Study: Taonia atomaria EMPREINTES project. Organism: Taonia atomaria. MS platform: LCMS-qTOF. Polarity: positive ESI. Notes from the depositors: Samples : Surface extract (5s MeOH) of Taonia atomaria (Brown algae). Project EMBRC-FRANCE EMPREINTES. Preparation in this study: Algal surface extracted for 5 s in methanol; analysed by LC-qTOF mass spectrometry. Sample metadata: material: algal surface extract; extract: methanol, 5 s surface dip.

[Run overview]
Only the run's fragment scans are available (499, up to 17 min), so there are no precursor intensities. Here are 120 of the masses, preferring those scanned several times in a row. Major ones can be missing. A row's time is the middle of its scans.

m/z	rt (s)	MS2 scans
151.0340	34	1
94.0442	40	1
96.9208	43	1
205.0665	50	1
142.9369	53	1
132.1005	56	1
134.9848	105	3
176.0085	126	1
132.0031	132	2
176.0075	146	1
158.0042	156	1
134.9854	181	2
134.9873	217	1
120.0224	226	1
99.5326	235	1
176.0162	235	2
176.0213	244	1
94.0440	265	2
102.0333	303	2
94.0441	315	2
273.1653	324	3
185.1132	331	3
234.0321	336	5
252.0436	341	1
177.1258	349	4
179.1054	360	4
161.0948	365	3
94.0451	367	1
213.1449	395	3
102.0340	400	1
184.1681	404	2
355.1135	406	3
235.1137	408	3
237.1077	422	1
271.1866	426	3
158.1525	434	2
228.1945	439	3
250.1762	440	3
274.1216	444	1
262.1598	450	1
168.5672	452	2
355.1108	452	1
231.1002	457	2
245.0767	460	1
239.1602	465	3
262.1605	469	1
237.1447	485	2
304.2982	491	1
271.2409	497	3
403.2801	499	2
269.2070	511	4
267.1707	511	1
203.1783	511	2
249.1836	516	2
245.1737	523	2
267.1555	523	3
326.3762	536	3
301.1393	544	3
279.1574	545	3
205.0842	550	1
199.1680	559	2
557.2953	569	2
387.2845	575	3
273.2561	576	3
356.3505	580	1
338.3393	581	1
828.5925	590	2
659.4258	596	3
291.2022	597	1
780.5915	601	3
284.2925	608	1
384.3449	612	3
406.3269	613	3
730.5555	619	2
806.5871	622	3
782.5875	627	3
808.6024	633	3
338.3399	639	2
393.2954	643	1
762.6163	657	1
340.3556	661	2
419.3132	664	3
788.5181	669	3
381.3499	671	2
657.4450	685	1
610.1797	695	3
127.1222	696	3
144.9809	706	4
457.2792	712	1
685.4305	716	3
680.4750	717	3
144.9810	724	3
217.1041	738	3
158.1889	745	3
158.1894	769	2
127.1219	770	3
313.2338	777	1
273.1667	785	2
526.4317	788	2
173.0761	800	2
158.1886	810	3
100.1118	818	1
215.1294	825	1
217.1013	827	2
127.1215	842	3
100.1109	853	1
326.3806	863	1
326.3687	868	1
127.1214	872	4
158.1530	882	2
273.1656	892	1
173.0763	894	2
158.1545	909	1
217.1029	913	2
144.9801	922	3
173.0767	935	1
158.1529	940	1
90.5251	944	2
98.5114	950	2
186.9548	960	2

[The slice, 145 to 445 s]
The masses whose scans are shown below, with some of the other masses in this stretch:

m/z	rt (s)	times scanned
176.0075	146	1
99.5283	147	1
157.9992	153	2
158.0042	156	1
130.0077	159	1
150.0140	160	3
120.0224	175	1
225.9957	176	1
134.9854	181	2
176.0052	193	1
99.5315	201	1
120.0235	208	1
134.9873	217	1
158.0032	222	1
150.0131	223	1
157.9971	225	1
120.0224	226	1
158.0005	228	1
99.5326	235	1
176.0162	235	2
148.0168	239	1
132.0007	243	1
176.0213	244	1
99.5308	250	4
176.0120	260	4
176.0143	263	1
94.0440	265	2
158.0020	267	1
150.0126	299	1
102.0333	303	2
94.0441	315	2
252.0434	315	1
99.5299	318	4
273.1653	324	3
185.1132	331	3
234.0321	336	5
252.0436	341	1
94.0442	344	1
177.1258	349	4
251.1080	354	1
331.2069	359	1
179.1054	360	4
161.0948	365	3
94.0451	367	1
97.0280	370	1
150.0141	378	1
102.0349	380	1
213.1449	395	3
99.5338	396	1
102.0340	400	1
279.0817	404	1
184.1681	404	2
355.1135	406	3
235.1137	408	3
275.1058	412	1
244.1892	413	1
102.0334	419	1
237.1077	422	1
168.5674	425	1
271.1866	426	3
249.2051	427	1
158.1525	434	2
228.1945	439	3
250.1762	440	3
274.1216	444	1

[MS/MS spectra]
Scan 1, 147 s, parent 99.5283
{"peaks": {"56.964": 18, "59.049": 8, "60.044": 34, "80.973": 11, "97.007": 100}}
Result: Formula: undetermined. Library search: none.

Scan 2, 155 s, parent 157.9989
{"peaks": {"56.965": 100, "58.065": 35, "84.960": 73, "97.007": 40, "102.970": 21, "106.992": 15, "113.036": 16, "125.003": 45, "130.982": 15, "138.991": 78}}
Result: Formula: undetermined. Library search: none.

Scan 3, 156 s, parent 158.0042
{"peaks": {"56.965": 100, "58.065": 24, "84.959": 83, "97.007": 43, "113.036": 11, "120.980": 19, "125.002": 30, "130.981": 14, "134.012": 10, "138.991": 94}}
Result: Reads as calcium adduct ion (CaC8H6O+). Confidence 0.54.

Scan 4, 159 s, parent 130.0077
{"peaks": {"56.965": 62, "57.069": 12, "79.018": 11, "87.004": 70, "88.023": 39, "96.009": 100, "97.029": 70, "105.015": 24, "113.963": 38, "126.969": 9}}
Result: Formula: undetermined. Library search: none.

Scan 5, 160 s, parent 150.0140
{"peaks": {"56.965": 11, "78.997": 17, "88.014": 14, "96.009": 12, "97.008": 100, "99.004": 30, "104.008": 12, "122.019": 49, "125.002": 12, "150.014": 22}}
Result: Precursor loses CO to 122.019, CH2O2 to 104.008. Formula: undetermined. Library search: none.

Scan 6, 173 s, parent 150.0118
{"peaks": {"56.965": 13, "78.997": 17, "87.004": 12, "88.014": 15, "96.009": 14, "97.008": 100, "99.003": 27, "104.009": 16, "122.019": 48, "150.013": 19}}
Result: Precursor loses CO to 122.019. Formula: undetermined. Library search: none.

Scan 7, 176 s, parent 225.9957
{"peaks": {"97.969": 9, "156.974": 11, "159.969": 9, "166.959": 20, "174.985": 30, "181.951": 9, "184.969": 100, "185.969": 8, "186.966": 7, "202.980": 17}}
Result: Reads as inorganic or metal-containing ion. Confidence 0.80.

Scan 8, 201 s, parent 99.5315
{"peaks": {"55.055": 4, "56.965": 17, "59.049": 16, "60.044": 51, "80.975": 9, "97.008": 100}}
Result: Formula: undetermined. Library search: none.

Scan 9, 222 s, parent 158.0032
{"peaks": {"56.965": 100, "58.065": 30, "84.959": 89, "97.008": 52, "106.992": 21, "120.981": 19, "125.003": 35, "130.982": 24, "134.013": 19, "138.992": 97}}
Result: Reads as calcium adduct ion (CaC8H6O+). Confidence 0.54.

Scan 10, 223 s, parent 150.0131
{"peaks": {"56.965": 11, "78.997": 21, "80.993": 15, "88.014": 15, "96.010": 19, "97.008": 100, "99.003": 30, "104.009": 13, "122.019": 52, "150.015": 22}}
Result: Precursor loses CO to 122.019, CH2O2 to 104.009. Formula: undetermined. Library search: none.

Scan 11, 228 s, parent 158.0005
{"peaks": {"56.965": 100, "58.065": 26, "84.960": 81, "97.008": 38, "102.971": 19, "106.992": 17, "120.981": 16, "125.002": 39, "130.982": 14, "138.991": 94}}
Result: Reads as calcium adduct ion (CaC6H7ONa+). Confidence 0.85.

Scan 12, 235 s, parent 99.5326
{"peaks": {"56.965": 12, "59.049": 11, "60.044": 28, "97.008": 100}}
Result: Formula: undetermined. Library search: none.

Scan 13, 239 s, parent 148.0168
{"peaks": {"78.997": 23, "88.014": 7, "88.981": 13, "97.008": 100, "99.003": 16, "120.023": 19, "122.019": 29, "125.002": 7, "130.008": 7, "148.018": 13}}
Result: Precursor loses CO to 120.023. Formula candidates: C3H6N3O2S+, score 0.67. The first would be C3H5N3O2S as [M+H]+. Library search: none.

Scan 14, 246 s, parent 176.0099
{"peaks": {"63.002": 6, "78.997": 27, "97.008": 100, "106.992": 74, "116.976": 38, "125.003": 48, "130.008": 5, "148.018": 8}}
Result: Formula candidates: C5H7NO4P+, score 0.23. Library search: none.

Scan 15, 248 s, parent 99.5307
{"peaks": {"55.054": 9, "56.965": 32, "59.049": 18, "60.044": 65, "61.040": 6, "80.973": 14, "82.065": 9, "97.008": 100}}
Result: Formula: undetermined. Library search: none.

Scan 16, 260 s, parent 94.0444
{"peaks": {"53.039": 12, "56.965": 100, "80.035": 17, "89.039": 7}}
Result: Formula: undetermined. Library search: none.

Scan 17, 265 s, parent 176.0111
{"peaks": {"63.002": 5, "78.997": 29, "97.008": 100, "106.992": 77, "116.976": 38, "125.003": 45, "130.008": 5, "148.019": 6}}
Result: Ion C4H6N3O3S+; neutral C4H5N3O3S, RDBE 4; structure open.
Annotated peaks: 116.976 C2HN2O2S+ (loss of C2H5NO); 130.008 C3H4N3OS+ (loss of CH2O2); 148.019 C3H6N3O2S+ (loss of CO)

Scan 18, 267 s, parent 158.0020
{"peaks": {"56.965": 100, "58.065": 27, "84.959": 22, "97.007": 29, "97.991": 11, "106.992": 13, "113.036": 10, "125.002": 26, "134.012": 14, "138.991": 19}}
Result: Reads as calcium adduct ion (CaC6H4N3+). Confidence 0.68.

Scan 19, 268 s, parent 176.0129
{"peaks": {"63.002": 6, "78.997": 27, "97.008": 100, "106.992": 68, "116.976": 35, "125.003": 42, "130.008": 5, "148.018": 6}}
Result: Formula candidates: C4H6N3O3S+, score 0.37. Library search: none.

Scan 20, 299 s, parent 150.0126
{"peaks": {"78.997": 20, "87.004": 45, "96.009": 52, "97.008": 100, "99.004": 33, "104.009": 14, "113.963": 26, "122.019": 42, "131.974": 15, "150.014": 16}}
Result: Precursor loses CO to 122.019, CH2O2 to 104.009. Formula: undetermined. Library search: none.

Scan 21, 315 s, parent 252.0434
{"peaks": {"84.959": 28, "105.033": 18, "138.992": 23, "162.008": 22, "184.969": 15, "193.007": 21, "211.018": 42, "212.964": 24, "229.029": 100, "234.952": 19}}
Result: Reads as metal adduct ion. Confidence 0.55.

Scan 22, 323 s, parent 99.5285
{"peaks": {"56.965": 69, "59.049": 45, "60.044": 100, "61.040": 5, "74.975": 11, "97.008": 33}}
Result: Formula: undetermined. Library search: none.

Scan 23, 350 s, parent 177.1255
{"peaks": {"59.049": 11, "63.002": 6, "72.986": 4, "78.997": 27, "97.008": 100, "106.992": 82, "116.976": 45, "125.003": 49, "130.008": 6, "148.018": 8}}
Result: Best ion formula, uncertain: C12H17O+. This spectrum alone may not be enough to confirm it. Much of the strong signal is not assigned to this ion.

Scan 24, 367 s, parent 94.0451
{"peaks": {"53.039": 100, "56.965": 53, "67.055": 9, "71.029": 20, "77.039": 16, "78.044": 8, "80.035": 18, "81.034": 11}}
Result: Formula: undetermined. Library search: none.

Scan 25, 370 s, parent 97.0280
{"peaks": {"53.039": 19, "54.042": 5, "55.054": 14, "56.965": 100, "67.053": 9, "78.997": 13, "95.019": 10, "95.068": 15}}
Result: Precursor loses CO2 to 53.039. Low-mass fragments fit 53.039 C4H5+. Formula: undetermined. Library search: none.

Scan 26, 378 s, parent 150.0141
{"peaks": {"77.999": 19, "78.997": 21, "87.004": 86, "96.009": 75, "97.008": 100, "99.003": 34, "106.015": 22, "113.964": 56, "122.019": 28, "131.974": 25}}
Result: Precursor loses CO to 122.019. Formula: undetermined. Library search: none.

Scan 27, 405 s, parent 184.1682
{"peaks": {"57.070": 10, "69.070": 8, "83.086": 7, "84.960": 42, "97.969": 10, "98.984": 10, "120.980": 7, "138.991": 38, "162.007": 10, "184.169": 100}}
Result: Best ion formula, uncertain: C11H22NO+.

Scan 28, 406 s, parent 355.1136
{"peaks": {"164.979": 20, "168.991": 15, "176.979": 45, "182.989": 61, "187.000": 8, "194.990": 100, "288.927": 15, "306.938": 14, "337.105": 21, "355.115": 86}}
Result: Best ion formula, uncertain: C18H20NaO6+. Confidence 0.78.
Annotated peaks: 182.989 C5H4NaO6+; 194.990 C6H4NaO6+; 337.105 C18H18NaO5+ (loss of H2O); 355.115 C18H20NaO6+ precursor

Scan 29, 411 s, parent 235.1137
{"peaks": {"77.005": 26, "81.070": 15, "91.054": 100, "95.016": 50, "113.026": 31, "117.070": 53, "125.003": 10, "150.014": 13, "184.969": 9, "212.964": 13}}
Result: Best ion formula, uncertain: C14H19OS+. Confidence 0.59.
Annotated peaks: 77.005 C2H5OS+; 81.070 C6H9+; 91.054 C7H7+; 117.070 C9H9+

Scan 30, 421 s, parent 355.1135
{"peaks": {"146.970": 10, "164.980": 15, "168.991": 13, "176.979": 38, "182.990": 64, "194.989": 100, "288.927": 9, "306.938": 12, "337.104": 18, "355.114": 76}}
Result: Ion C18H20NaO6+, likely [M+Na]+ of C18H20O6; structure open. Confidence 0.70.
Annotated peaks: 182.990 C5H4NaO6+; 194.989 C6H4NaO6+; 337.104 C18H18NaO5+ (loss of H2O); 355.114 C18H20NaO6+ precursor

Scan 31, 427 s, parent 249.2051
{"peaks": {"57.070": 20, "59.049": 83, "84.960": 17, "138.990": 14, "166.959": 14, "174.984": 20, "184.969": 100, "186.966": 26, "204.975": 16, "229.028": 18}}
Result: Low-mass fragments fit 59.049 C3H7O+, 57.070 C4H9+. Formula: undetermined. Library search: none.

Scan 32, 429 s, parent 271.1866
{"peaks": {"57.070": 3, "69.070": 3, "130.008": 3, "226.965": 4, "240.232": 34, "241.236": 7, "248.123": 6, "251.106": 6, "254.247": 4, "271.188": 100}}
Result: Low-mass fragments fit 69.070 C5H9+, 57.070 C4H9+. Formula: undetermined. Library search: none.

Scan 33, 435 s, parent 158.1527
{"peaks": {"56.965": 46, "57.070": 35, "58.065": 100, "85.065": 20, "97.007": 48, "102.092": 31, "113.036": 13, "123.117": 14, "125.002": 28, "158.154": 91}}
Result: Ion C9H20NO+, likely [M+H]+ of C9H19NO; structure open. This scan alone may not settle the call. Confidence 0.71.
Chance of each structure for C9H19NO [M+H]+: 2,2,6,6-Tetramethyl-4-piperidinol, CC1(C)CC(O)CC(C)(C)N1, p=0.27; not listed, p=0.73
Annotated peaks: 57.070 C4H9+; 58.065 C3H8N+; 85.065 C5H9O+ (loss of C4H11N); 102.092 C5H12NO+ (loss of C4H8); 123.117 C9H15+ (loss of H2O + NH3); 158.154 C9H20NO+ precursor

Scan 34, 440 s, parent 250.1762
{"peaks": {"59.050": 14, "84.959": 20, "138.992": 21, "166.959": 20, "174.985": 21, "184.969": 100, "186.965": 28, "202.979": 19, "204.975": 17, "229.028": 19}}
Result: Ion formula C13H25NNaO2+; adduct and structure open. Another ion of the same compound would help confirm this. Much of the strong signal is not assigned to this ion.

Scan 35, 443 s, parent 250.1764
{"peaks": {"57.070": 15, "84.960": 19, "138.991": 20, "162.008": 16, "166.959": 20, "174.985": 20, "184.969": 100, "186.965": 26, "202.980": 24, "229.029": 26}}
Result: Ion formula C13H25NNaO2+; adduct and structure open. Another ion of the same compound would help confirm this. Much of the strong signal is not assigned to this ion.

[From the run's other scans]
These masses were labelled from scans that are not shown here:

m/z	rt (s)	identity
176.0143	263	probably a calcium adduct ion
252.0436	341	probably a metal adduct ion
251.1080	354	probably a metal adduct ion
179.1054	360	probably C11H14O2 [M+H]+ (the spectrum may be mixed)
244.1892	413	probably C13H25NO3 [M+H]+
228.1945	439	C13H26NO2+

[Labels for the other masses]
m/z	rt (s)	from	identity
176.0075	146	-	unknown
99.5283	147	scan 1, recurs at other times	unknown (perhaps background, or a peak's tail)
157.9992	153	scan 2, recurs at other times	unknown (perhaps background, or a peak's tail)
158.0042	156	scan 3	probably a calcium adduct ion
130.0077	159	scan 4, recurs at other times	unknown (perhaps background, or a peak's tail)
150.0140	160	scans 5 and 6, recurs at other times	unknown (perhaps background, or a peak's tail)
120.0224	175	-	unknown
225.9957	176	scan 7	probably an inorganic or metal-containing ion
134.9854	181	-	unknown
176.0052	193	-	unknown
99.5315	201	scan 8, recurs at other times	unknown (perhaps background, or a peak's tail)
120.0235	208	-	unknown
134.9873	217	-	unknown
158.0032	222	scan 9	probably a calcium adduct ion
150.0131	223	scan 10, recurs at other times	unknown (perhaps background, or a peak's tail)
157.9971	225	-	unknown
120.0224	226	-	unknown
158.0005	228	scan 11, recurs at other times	probably a calcium adduct ion (perhaps background, or a peak's tail)
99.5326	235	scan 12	unknown
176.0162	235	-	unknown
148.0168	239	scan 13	unknown
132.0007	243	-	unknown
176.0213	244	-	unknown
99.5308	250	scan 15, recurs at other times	unknown (perhaps background, or a peak's tail)
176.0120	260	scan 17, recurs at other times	C4H6N3O3S+ (perhaps background, or a peak's tail)
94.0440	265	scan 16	unknown
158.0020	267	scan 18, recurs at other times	probably a calcium adduct ion (perhaps background, or a peak's tail)
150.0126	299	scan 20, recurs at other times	unknown (perhaps background, or a peak's tail)
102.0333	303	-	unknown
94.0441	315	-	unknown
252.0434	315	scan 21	probably a metal adduct ion
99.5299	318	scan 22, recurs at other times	unknown (perhaps background, or a peak's tail)
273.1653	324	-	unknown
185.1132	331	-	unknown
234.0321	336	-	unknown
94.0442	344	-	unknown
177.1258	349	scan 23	tentatively C12H17O+ (the spectrum may be mixed)
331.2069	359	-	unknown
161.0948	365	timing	probably [M+H-H2O]+ of the molecule that gives 179.1054 (C11H14O2)
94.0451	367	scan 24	unknown
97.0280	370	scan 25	unknown
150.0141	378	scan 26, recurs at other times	unknown (perhaps background, or a peak's tail)
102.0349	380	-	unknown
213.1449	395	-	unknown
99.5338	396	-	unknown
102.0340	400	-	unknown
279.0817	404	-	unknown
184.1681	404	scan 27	tentatively C11H22NO+
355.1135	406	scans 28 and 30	probably C18H20O6 [M+Na]+
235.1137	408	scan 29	tentatively C14H19OS+
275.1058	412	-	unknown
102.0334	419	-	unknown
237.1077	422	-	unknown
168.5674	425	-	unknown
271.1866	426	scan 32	unknown
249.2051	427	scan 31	unknown
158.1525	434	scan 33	probably C9H19NO [M+H]+
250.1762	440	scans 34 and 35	probably C13H25NNaO2+ (the spectrum may be mixed)
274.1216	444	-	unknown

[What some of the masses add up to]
- At 360 s, 2 masses probably come from one molecule, C11H14O2: 179.1054 [M+H]+ and 161.0948 [M+H-H2O]+.